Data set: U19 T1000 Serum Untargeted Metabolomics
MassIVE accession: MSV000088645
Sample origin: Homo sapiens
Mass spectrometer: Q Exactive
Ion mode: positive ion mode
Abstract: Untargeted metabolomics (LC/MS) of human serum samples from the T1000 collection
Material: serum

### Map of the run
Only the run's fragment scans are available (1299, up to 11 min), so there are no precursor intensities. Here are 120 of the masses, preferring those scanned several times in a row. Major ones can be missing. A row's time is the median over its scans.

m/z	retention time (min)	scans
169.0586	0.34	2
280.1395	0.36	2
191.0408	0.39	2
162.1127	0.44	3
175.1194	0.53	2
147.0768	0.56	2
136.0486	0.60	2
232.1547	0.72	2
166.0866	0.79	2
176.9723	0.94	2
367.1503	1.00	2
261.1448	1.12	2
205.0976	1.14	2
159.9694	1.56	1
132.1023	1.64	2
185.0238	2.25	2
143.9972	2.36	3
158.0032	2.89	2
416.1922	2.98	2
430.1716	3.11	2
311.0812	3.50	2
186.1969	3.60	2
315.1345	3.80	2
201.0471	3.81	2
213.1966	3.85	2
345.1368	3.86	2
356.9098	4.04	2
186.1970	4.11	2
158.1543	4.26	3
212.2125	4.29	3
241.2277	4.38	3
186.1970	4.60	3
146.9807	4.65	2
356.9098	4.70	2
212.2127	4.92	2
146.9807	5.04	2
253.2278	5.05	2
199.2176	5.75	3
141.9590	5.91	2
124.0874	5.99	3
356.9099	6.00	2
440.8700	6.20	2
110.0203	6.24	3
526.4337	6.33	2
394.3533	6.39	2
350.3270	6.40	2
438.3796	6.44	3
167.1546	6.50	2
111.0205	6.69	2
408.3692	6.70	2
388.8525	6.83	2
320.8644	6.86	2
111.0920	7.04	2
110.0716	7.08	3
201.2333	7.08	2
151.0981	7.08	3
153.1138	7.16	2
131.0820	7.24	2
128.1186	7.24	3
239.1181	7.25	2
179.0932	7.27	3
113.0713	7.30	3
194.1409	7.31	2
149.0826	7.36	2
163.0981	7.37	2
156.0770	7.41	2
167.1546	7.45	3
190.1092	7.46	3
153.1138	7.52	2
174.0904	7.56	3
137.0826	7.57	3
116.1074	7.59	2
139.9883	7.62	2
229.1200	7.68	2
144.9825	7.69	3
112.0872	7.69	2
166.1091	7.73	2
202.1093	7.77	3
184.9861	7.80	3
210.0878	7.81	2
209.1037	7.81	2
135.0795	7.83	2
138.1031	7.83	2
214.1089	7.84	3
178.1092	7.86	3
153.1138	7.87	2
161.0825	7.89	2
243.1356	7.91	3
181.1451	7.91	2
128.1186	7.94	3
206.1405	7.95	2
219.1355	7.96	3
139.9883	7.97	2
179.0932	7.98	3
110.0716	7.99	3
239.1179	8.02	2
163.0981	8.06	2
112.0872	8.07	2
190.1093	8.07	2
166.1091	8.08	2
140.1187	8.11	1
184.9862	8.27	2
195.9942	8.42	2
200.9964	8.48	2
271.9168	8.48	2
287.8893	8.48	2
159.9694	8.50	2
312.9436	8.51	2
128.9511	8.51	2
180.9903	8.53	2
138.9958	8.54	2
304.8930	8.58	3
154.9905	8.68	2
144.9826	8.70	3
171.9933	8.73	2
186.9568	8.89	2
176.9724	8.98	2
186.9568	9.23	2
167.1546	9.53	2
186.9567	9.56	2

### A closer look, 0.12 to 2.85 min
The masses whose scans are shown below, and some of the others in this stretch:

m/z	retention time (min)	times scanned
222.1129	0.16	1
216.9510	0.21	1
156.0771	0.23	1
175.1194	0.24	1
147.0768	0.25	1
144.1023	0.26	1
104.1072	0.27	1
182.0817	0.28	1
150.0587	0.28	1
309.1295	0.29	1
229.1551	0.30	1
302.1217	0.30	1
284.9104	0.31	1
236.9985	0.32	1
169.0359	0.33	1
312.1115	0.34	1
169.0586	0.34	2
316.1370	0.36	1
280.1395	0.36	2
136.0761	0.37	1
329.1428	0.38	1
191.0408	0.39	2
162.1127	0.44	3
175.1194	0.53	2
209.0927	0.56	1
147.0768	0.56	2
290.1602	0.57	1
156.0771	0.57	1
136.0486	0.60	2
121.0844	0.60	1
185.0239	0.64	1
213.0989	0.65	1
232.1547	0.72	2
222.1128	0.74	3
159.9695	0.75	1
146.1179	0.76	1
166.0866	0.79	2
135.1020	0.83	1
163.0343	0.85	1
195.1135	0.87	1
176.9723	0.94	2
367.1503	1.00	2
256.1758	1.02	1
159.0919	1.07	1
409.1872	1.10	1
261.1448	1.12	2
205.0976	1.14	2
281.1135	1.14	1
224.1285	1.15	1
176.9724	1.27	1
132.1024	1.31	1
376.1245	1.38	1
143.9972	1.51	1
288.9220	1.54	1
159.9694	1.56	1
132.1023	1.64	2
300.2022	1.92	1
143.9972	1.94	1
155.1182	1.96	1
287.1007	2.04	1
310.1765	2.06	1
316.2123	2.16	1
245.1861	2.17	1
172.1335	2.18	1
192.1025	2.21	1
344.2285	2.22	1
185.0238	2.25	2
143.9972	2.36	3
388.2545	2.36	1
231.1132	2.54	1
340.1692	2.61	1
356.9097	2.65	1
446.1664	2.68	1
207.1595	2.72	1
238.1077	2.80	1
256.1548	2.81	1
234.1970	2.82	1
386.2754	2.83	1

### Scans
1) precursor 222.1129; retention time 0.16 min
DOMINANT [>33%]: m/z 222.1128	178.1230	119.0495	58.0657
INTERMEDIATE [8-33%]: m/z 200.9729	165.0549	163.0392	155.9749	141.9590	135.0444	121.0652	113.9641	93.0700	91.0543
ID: Composition C12H16NO3+; not identified further. Estimated probability 1.00.
Peaks: 58.0657 C3H8N+ (C9H8O3 lost) | 91.0543 C7H7+ (C5H9NO3 lost) | 93.0700 C7H9+ (C5H7NO3 lost) | 119.0495 C8H7O+ (C4H9NO2 lost) | 121.0652 C8H9O+ (C4H7NO2 lost) | 135.0444 C8H7O2+ (C4H9NO lost) | 163.0392 C9H7O3+ (C3H9N lost) | 165.0549 C9H9O3+ (C3H7N lost) | 178.1230 C11H16NO+ (CO2 lost) | 222.1128 C12H16NO3+ precursor

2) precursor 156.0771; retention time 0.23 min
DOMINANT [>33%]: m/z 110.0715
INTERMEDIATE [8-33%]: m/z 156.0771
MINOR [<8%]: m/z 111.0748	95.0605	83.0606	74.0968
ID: histidine, NC(Cc1c[nH]cn1)C(=O)O; C6H9N3O2, [M+H]+. No standard was run. Estimated probability 0.91.
Peaks: 95.0605 C5H7N2+ (CH3NO2 lost) | 110.0715 C5H8N3+ histidine immonium | 156.0771 C6H10N3O2+ precursor
Structure candidates for C6H9N3O2 [M+H]+, most likely first: histidine, NC(Cc1c[nH]cn1)C(=O)O, p=0.91 | something else, p=0.09

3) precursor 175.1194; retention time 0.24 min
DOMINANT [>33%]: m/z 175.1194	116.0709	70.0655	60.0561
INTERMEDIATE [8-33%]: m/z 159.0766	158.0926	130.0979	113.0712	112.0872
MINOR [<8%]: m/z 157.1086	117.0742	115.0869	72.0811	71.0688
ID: Level 2: Arginine | C6H14N4O2 | [M+H]+ | N=C(N)NCCCC(N)C(=O)O.
Peaks: 70.0655 C4H8N+ (C2H7N3O2 lost) | 72.0811 C4H10N+ (C2H5N3O2 lost) | 112.0872 C5H10N3+ (CH5NO2 lost) | 113.0712 C5H9N2O+ (CH6N2O lost) | 115.0869 C5H11N2O+ (CH4N2O lost) | 116.0709 C5H10NO2+ (CH5N3 lost) | 130.0979 C5H12N3O+ (CH3NO lost) | 157.1086 C6H13N4O+ (H2O lost) | 158.0926 C6H12N3O2+ (NH3 lost) | 175.1194 C6H15N4O2+ precursor

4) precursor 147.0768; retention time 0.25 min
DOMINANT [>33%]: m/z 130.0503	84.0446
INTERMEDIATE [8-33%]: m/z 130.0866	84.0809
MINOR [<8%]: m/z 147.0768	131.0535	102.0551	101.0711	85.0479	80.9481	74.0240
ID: Neutral formula C5H10N2O3 ([M+H]+); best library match Glutamine, SMILES N=C(O)CCC(N)C(=O)O.
Peaks: 84.0446 C4H6NO+ (CH5NO2 lost) | 101.0711 C4H9N2O+ (CH2O2 lost) | 102.0551 C4H8NO2+ (CH3NO lost) | 130.0503 C5H8NO3+ (NH3 lost) | 147.0768 C5H11N2O3+ precursor

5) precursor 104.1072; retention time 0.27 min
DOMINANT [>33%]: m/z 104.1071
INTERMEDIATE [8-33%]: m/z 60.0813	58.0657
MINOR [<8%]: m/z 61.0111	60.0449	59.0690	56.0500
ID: Choline, C[N+](C)(C)CCO; C5H14NO, [M]+. No standard was run. Estimated probability 0.92.
Peaks: 58.0657 C3H8N+ dimethyliminium | 60.0449 C2H6NO+ (C3H8 lost) | 60.0813 C3H10N+ protonated trimethylamine | 104.1071 C5H14NO+ precursor
Structure candidates for C5H14NO [M]+, most likely first: Choline, C[N+](C)(C)CCO, p=0.92 | something else, p=0.08

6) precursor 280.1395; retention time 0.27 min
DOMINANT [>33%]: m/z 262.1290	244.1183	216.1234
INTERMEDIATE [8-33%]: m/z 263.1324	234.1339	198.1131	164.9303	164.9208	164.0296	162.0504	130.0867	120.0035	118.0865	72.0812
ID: Likely formula C11H21NO7 ([M+H]+, ion C11H22NO7+). Estimated probability 0.97. Class: Carboxylic acids and derivatives.
Peaks: 72.0812 C4H10N+ | 118.0865 C5H12NO2+ (C6H10O5 lost) | 130.0867 C6H12NO2+ (C5H10O5 lost) | 198.1131 C10H16NO3+ | 216.1234 C10H18NO4+ (CH2O2 + H2O lost) | 234.1339 C10H20NO5+ (CH2O2 lost) | 244.1183 C11H18NO5+ (2 H2O lost) | 262.1290 C11H20NO6+ (H2O lost)
Structure candidates for C11H21NO7 [M+H]+, most likely first: N-(1-Deoxy-1-fructosyl)valine, CC(C)C(NCC1(O)OC(CO)C(O)C1O)C(=O)O, p=0.15 | CC(C)C(NCC(=O)C(O)C(O)C(O)CO)C(=O)O, p=0.08 | N-(1-deoxy-fructopyranos-1-yl)-valine betaine, CC(C)C(NCC1(O)OCC(O)C(O)C1O)C(=O)O, p=0.07 | something else, p=0.70

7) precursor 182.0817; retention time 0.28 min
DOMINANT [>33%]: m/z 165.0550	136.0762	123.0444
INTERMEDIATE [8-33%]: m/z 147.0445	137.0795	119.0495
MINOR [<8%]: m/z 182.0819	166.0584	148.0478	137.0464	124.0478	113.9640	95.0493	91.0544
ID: Putatively Tyrosine (C9H11NO3, [M+H]+): NC(Cc1ccc(O)cc1)C(=O)O.
Peaks: 91.0544 C7H7+ (C2H5NO3 lost) | 95.0493 C6H7O+ (C3H5NO2 lost) | 119.0495 C8H7O+ (CH5NO2 lost) | 123.0444 C7H7O2+ (C2H5NO lost) | 136.0762 C8H10NO+ (CH2O2 lost) | 147.0445 C9H7O2+ (H2O + NH3 lost) | 165.0550 C9H9O3+ (NH3 lost) | 182.0819 C9H12NO3+ precursor

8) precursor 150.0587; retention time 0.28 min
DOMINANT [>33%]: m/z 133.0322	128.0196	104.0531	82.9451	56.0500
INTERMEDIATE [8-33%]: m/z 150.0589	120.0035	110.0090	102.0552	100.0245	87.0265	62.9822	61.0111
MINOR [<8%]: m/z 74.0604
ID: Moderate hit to Methionine, CSCCC(N)C(=O)O; C5H11NO2S as [M+H]+. The formula is firmer than the structure.
Peaks: 56.0500 C3H6N+ (C2H6O2S lost) | 61.0111 C2H5S+ (C3H7NO2 lost) | 74.0604 C3H8NO+ (C2H4OS lost) | 87.0265 C4H7S+ (CH5NO2 lost) | 102.0552 C4H8NO2+ (CH4S lost) | 104.0531 C4H10NS+ (CH2O2 lost) | 133.0322 C5H9O2S+ (NH3 lost) | 150.0589 C5H12NO2S+ precursor

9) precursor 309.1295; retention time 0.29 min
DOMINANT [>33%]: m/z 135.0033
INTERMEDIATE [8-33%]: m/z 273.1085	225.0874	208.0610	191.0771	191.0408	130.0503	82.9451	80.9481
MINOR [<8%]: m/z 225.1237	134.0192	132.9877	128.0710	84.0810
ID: Likely formula C11H20N2O8 ([M+H]+, ion C11H21N2O8+). Estimated probability 0.96.
Peaks: 84.0810 C5H10N+ | 128.0710 C6H10NO2+ (C5H11NO6 lost) | 130.0503 C5H8NO3+ (C6H13NO5 lost) | 132.9877 C2HN2O5+ (C9H20O3 lost) | 135.0033 C2H3N2O5+ (C9H18O3 lost) | 208.0610 C10H10NO4+ | 225.0874 C10H13N2O4+ | 273.1085 C11H17N2O6+ (2 H2O lost)
Structure candidates for C11H20N2O8 [M+H]+, most likely first: NC(=O)CCC(NCC(=O)C(O)C(O)C(O)CO)C(=O)O, p=0.23 | something else, p=0.77

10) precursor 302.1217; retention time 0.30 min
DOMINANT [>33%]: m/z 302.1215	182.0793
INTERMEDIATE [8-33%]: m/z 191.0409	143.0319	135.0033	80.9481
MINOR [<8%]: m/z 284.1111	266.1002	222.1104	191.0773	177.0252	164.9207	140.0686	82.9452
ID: Appears at about the same time as scan 6, and the two masses fit one molecule, C11H21NO7, as [M+H]+ there and [M+Na]+ here. [M+Na]+ of C11H21NO7; probably CC(C)C(NC(C=O)C(O)C(O)C(O)CO)C(=O)O or a near isomer. Estimated probability 0.84.
Peaks: 140.0686 C5H11NNaO2+ (C6H10O5 lost) | 143.0319 C4H8NaO4+ (C7H13NO3 lost) | 182.0793 C7H13NNaO3+ (C4H8O4 lost) | 222.1104 C10H17NNaO3+ (CH4O4 lost) | 284.1111 C11H19NNaO6+ (H2O lost) | 302.1215 C11H21NNaO7+ precursor
Structure candidates for C11H21NO7 [M+Na]+, most likely first: CC(C)C(NC(C=O)C(O)C(O)C(O)CO)C(=O)O, p=0.39 | CC(C)C(NC1OC(CO)C(O)C(O)C1O)C(=O)O, p=0.03 | something else, p=0.58

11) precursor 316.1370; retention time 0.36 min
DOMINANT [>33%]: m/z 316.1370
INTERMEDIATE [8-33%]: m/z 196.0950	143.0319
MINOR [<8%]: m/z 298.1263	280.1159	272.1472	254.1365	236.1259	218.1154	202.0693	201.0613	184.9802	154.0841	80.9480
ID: Likely formula C12H23NO7 ([M+Na]+, ion C12H23NNaO7+). Estimated probability 0.98.
Peaks: 143.0319 C4H8NaO4+ (C8H15NO3 lost) | 154.0841 C6H13NNaO2+ (C6H10O5 lost) | 196.0950 C8H15NNaO3+ (C4H8O4 lost) | 202.0693 C6H13NNaO5+ (C6H10O2 lost) | 236.1259 C11H19NNaO3+ (CH4O4 lost) | 254.1365 C11H21NNaO4+ (CH2O3 lost) | 272.1472 C11H23NNaO5+ (CO2 lost) | 298.1263 C12H21NNaO6+ (H2O lost) | 316.1370 C12H23NNaO7+ precursor
Structure candidates for C12H23NO7 [M+Na]+, most likely first: CC(C)CC(NC(C=O)C(O)C(O)C(O)CO)C(=O)O, p=0.09 | CCC(C)C(NC(C=O)C(O)C(O)C(O)CO)C(=O)O (in silico), p=0.08 | something else, p=0.83

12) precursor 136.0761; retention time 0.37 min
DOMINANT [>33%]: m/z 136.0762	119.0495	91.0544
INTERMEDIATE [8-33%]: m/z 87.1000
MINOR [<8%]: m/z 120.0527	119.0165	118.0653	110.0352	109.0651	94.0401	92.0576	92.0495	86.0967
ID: Composition C8H10NO+; not identified further. Estimated probability 1.00.
Peaks: 91.0544 C7H7+ (CH3NO lost) | 118.0653 C8H8N+ (H2O lost) | 119.0495 C8H7O+ (NH3 lost) | 136.0762 C8H10NO+ precursor

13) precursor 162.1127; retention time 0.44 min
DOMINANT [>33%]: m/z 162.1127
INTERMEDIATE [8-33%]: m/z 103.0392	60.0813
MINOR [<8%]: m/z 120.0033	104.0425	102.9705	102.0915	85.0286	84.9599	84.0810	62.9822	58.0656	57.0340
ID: Composition C7H16NO3+; not identified further. Estimated probability 1.00.
Peaks: 60.0813 C3H10N+ (C4H6O3 lost) | 85.0286 C4H5O2+ | 102.0915 C5H12NO+ (C2H4O2 lost) | 103.0392 C4H7O3+ (C3H9N lost) | 162.1127 C7H16NO3+ precursor

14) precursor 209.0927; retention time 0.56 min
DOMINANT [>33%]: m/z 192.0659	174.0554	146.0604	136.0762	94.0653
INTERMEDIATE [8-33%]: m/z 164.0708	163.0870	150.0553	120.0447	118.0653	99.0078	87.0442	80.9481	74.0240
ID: [M+H]+ of Kynurenine (C10H12N2O3); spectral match. O=C(O)C(N)CC(=O)c1ccccc1N No standard was run, so an isomer is possible.
Peaks: 74.0240 C2H4NO2+ (C8H9NO lost) | 94.0653 C6H8N+ (C4H5NO3 lost) | 99.0078 C4H3O3+ (C6H10N2 lost) | 118.0653 C8H8N+ (C2H5NO3 lost) | 120.0447 C7H6NO+ (C3H7NO2 lost) | 136.0762 C8H10NO+ (C2H3NO2 lost) | 146.0604 C9H8NO+ (CH5NO2 lost) | 150.0553 C8H8NO2+ (C2H5NO lost) | 163.0870 C9H11N2O+ (CH2O2 lost) | 164.0708 C9H10NO2+ (CH3NO lost) | 174.0554 C10H8NO2+ (H2O + NH3 lost) | 192.0659 C10H10NO3+ (NH3 lost)

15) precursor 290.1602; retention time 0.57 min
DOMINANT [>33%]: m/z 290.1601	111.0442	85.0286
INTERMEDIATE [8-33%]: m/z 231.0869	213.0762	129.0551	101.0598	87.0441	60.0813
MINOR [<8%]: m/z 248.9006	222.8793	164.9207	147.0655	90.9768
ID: C13H23NO6, seen as [M+H]+: CAR 6:1;O2. The places of the oxygens and of any double bond are not determined.
Peaks: 60.0813 C3H10N+ | 85.0286 C4H5O2+ | 101.0598 C5H9O2+ (C8H15NO4 lost) | 111.0442 C6H7O2+ (C7H17NO4 lost) | 129.0551 C6H9O3+ (C7H15NO3 lost) | 213.0762 C10H13O5+ | 231.0869 C10H15O6+ (C3H9N lost) | 290.1601 C13H24NO6+ precursor

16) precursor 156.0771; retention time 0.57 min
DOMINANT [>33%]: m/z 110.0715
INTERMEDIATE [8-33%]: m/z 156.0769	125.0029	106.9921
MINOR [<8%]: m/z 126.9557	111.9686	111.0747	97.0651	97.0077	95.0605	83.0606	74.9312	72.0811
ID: histidine, NC(Cc1c[nH]cn1)C(=O)O; C6H9N3O2, [M+H]+. No standard was run. Estimated probability 0.93.
Peaks: 95.0605 C5H7N2+ (CH3NO2 lost) | 110.0715 C5H8N3+ histidine immonium | 156.0769 C6H10N3O2+ precursor
Structure candidates for C6H9N3O2 [M+H]+, most likely first: histidine, NC(Cc1c[nH]cn1)C(=O)O, p=0.93 | something else, p=0.07

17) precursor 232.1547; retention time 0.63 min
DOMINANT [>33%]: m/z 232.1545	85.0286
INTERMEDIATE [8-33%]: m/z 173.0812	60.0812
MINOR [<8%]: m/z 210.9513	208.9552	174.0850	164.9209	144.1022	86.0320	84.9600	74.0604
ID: [M+H]+ of CAR 4:0, C11H21NO4; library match, given at the level the spectrum supports. The spectrum gives chain length, not branching or attachment site.
Peaks: 60.0812 C3H10N+ (C8H12O4 lost) | 85.0286 C4H5O2+ (C7H17NO2 lost) | 144.1022 C7H14NO2+ (C4H8O2 lost) | 173.0812 C8H13O4+ (C3H9N lost) | 232.1545 C11H22NO4+ precursor

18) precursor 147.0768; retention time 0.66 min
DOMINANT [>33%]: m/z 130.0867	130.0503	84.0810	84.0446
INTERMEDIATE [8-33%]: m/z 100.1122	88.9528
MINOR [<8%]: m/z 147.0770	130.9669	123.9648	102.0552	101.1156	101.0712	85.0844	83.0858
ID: Glutamine, NC(=O)CCC(N)C(=O)O; C5H10N2O3, [M+H]+. No standard was run. Estimated probability 0.95.
Peaks: 84.0446 C4H6NO+ (CH5NO2 lost) | 101.0712 C4H9N2O+ (CH2O2 lost) | 102.0552 C4H8NO2+ (CH3NO lost) | 130.0503 C5H8NO3+ (NH3 lost) | 147.0770 C5H11N2O3+ precursor
Structure candidates for C5H10N2O3 [M+H]+, most likely first: Glutamine, NC(=O)CCC(N)C(=O)O, p=0.95 | something else, p=0.05

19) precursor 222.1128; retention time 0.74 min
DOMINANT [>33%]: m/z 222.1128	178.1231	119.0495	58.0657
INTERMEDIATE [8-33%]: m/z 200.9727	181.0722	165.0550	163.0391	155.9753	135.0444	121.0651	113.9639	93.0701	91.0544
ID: Composition C12H16NO3+; not identified further. Estimated probability 1.00.
Peaks: 58.0657 C3H8N+ (C9H8O3 lost) | 91.0544 C7H7+ (C5H9NO3 lost) | 93.0701 C7H9+ (C5H7NO3 lost) | 119.0495 C8H7O+ (C4H9NO2 lost) | 121.0651 C8H9O+ (C4H7NO2 lost) | 135.0444 C8H7O2+ (C4H9NO lost) | 163.0391 C9H7O3+ (C3H9N lost) | 165.0550 C9H9O3+ (C3H7N lost) | 178.1231 C11H16NO+ (CO2 lost) | 222.1128 C12H16NO3+ precursor

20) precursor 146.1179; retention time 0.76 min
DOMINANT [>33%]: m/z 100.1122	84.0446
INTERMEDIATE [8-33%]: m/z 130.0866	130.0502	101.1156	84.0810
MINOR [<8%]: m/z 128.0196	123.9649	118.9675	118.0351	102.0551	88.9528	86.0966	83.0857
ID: Composition C7H16NO2+; not identified further. Estimated probability 1.00. Class: Carboxylic acids and derivatives.
Peaks: 84.0446 C4H6NO+ | 84.0810 C5H10N+ (C2H6O2 lost) | 100.1122 C6H14N+ (CH2O2 lost) | 130.0866 C6H12NO2+ (CH4 lost)

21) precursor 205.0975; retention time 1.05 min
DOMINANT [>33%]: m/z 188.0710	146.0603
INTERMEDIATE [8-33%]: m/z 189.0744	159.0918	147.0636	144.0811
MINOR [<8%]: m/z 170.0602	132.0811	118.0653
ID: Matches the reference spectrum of Tryptophan. Formula C11H12N2O2, ion [M+H]+, structure NC(Cc1c[nH]c2ccccc12)C(=O)O. Alternative with the same formula: O=C(O)CNCc1c[nH]c2ccccc12.
Peaks: 118.0653 C8H8N+ (C3H5NO2 lost) | 132.0811 C9H10N+ (C2H3NO2 lost) | 144.0811 C10H10N+ (CH3NO2 lost) | 146.0603 C9H8NO+ (C2H5NO lost) | 159.0918 C10H11N2+ (CH2O2 lost) | 170.0602 C11H8NO+ (H2O + NH3 lost) | 188.0710 C11H10NO2+ (NH3 lost)

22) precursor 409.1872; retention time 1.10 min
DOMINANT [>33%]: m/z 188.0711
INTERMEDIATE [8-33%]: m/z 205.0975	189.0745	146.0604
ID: Comes out with scan 21, and the two masses fit one molecule, C11H12N2O2, as [M+H]+ there and [2M+H]+ here. That would make the ion C22H25N4O4+.
Peaks: 146.0604 C9H8NO+ | 188.0711 C11H10NO2+ | 205.0975 C11H13N2O2+

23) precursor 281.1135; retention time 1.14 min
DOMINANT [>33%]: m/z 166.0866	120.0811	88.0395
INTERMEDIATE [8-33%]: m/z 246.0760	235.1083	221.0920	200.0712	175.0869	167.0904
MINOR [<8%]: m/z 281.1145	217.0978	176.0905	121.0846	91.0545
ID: [M+H]+, C13H16N2O5, C(N)(CC(=O)O)C(=O)NC(Cc1ccccc1)C(=O)O, Asp-Phe [level 2].
Peaks: 88.0395 C3H6NO2+ (C10H11NO3 lost) | 91.0545 C7H7+ benzyl/tropylium | 120.0811 C8H10N+ phenylalanine immonium | 166.0866 C9H12NO2+ (C4H5NO3 lost) | 175.0869 C10H11N2O+ (C3H6O4 lost) | 200.0712 C12H10NO2+ | 217.0978 C12H13N2O2+ (CH2O2 + H2O lost) | 221.0920 C11H13N2O3+ (C2H4O2 lost) | 235.1083 C12H15N2O3+ (CH2O2 lost) | 246.0760 C13H12NO4+ (H2O + NH3 lost) | 281.1145 C13H17N2O5+ precursor

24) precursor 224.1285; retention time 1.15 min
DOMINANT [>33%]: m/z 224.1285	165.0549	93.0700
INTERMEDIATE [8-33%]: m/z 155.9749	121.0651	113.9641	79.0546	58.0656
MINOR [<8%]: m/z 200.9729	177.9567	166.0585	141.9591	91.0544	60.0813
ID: Composition C12H18NO3+; not identified further. Estimated probability 1.00.
Peaks: 58.0656 C3H8N+ (C9H10O3 lost) | 60.0813 C3H10N+ (C9H8O3 lost) | 79.0546 C6H7+ (C6H11NO3 lost) | 91.0544 C7H7+ (C5H11NO3 lost) | 93.0700 C7H9+ (C5H9NO3 lost) | 121.0651 C8H9O+ (C4H9NO2 lost) | 165.0549 C9H9O3+ (C3H9N lost) | 224.1285 C12H18NO3+ precursor

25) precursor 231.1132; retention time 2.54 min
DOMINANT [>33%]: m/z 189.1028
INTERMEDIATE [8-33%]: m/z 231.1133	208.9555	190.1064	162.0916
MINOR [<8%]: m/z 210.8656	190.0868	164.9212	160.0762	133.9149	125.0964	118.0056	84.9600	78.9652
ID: Composition C13H15N2O2+; not identified further. Estimated probability 1.00.
Peaks: 160.0762 C10H10NO+ (C3H5NO lost) | 162.0916 C10H12NO+ (C3H3NO lost) | 189.1028 C11H13N2O+ (C2H2O lost) | 190.0868 C11H12NO2+ (C2H3N lost) | 231.1133 C13H15N2O2+ precursor
Structure candidates for C13H14N2O2 [M+H]+, most likely first: COc1ccc2[nH]c3c(c2c1)CCN3C(C)=O, p=0.09 | 1-(7-methoxy-2-methyl-1,3-benzodiazepin-3-yl)ethanone, COc1ccc2c(c1)C=CN(C(C)=O)C(C)=N2, p=0.04 | something else, p=0.87

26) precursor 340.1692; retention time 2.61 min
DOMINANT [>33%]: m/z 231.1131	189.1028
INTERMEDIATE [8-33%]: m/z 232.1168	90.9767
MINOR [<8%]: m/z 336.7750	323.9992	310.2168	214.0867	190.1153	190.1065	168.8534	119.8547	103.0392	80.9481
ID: Formula candidates: C16H26N3O3S+ 0.25.

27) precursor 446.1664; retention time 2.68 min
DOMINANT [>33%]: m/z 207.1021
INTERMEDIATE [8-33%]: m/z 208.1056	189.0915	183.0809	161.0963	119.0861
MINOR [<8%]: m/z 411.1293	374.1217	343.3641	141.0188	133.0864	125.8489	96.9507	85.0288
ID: Likely formula C19H24O11 ([M+NH4]+, ion C19H28NO11+). Estimated probability 0.94.
Peaks: 85.0288 C4H5O2+ | 119.0861 C9H11+ | 133.0864 C6H13O3+ | 141.0188 C6H5O4+ | 161.0963 C11H13O+ | 183.0809 C13H11O+ | 189.0915 C12H13O2+ | 207.1021 C12H15O3+ | 411.1293 C19H23O10+ (H2O + NH3 lost)

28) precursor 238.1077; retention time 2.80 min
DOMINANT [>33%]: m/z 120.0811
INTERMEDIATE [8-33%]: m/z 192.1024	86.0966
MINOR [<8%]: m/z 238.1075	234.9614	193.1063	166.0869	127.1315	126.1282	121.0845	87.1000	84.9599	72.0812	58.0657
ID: Level 3: related to the [M+H]+ ion of a known compound, C=CC(=O)NC(Cc1ccccc1)C(=O)O, with +H2O (+18.0106 Da). That gives C12H16NO4+. Suggests water added: a hydrated form, or a less dehydrated ion of the same compound. Treat the relationship as a lead only.
Peaks: 58.0657 C3H8N+ (C9H8O4 lost) | 72.0812 C4H10N+ (C8H6O4 lost) | 86.0966 C5H12N+ (C7H4O4 lost) | 120.0811 C8H10N+ (C4H6O4 lost) | 166.0869 C9H12NO2+ (C3H4O2 lost) | 192.1024 C11H14NO2+ (CH2O2 lost) | 238.1075 C12H16NO4+ precursor

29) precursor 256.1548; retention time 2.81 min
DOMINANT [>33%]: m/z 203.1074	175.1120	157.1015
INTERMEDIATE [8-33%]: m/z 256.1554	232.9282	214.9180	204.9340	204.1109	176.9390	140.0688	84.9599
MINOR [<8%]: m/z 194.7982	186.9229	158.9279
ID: Likely formula C13H18O4 ([M+NH4]+, ion C13H22NO4+). Estimated probability 0.97.
Peaks: 157.1015 C12H13+ | 175.1120 C12H15O+ | 203.1074 C13H15O2+ (2 H2O + NH3 lost) | 256.1554 C13H22NO4+ precursor

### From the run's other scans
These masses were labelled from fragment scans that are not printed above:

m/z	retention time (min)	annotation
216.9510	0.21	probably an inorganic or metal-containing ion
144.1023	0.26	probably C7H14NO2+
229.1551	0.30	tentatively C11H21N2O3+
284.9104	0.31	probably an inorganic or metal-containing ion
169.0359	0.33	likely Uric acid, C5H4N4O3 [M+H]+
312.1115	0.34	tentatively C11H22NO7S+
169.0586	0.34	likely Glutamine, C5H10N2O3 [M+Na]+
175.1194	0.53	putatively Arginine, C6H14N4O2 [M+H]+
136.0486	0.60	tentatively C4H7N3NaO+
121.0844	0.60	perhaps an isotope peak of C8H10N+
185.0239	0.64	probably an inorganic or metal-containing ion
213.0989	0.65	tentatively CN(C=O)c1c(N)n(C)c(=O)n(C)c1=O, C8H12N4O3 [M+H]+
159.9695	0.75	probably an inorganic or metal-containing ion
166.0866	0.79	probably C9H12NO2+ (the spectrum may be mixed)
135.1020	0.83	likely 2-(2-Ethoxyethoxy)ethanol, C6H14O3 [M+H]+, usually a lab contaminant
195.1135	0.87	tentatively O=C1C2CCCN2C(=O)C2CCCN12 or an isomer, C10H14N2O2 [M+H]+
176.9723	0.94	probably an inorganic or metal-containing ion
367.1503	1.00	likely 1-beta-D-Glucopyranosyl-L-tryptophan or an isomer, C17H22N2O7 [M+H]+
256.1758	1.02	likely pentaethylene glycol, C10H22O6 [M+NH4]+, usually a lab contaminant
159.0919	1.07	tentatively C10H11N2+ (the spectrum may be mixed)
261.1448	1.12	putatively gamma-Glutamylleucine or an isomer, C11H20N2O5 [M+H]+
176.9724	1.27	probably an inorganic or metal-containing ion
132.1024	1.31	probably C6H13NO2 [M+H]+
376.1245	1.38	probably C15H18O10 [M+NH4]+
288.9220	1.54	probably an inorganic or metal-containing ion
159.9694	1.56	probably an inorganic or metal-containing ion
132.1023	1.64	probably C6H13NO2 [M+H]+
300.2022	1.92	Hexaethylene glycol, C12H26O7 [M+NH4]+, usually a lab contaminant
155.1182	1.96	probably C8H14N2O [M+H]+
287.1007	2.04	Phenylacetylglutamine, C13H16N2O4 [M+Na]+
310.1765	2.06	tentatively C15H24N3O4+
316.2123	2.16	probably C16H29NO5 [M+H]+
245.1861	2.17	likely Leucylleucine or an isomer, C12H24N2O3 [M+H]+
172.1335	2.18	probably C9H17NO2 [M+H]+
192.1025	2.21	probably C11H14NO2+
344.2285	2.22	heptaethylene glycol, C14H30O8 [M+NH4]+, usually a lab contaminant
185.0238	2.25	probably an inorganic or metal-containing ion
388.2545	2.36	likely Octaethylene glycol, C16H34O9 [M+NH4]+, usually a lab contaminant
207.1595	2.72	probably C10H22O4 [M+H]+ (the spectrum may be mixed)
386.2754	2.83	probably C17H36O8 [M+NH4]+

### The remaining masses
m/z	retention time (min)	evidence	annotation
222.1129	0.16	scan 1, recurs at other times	C12H16NO3+ (perhaps background, or a peak's tail)
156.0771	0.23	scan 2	histidine, C6H9N3O2 [M+H]+
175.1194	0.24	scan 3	putatively Arginine, C6H14N4O2 [M+H]+
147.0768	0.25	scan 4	putatively Glutamine, C5H10N2O3 [M+H]+
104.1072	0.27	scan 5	Choline, C5H14NO [M]+
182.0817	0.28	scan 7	putatively Tyrosine, C9H11NO3 [M+H]+
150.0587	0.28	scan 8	tentatively Methionine or an isomer, C5H11NO2S [M+H]+
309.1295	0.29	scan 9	probably C11H20N2O8 [M+H]+
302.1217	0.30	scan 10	likely CC(C)C(NC(C=O)C(O)C(O)C(O)CO)C(=O)O or an isomer, C11H21NO7 [M+Na]+
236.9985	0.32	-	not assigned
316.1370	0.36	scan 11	probably C12H23NO7 [M+Na]+
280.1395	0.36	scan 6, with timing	probably [M+H]+ of the molecule that gives 302.1217 (likely CC(C)C(NC(C=O)C(O)C(O)C(O)CO)C(=O)O or an isomer)
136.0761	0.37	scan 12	C8H10NO+
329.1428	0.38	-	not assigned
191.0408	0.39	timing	probably [M+2Na-H]+ of the molecule that gives 169.0586 (likely Glutamine)
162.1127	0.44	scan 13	C7H16NO3+
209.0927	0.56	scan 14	putatively Kynurenine, C10H12N2O3 [M+H]+
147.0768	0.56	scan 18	Glutamine, C5H10N2O3 [M+H]+
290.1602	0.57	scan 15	putatively CAR 6:1;O2, C13H23NO6 [M+H]+
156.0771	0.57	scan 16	histidine, C6H9N3O2 [M+H]+
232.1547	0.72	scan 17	putatively CAR 4:0, C11H21NO4 [M+H]+
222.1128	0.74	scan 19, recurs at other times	C12H16NO3+ (perhaps background, or a peak's tail)
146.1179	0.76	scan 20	C7H16NO2+
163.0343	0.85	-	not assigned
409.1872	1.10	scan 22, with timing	probably [2M+H]+ of the molecule that gives 205.0976 (putatively Tryptophan or an isomer)
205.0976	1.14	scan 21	putatively Tryptophan or an isomer, C11H12N2O2 [M+H]+
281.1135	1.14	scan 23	putatively Asp-Phe, C13H16N2O5 [M+H]+
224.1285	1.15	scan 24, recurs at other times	C12H18NO3+ (perhaps background, or a peak's tail)
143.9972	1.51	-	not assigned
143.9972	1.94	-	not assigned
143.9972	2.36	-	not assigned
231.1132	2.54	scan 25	C13H15N2O2+
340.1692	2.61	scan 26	not assigned
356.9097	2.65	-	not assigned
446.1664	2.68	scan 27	probably C19H24O11 [M+NH4]+
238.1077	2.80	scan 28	C12H16NO4+
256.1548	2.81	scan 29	probably C13H18O4 [M+NH4]+
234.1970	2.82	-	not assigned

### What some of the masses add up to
- At 0.30 min, 2 masses probably come from one molecule, likely CC(C)C(NC(C=O)C(O)C(O)C(O)CO)C(=O)O or an isomer (C11H21NO7): 302.1217 [M+Na]+ and 280.1395 [M+H]+.
- At 0.34 min, 2 masses probably come from one molecule, likely Glutamine (C5H10N2O3): 169.0586 [M+Na]+ and 191.0408 [M+2Na-H]+.
- At 1.14 min, 2 masses probably come from one molecule, putatively Tryptophan or an isomer (C11H12N2O2): 205.0976 [M+H]+ and 409.1872 [2M+H]+.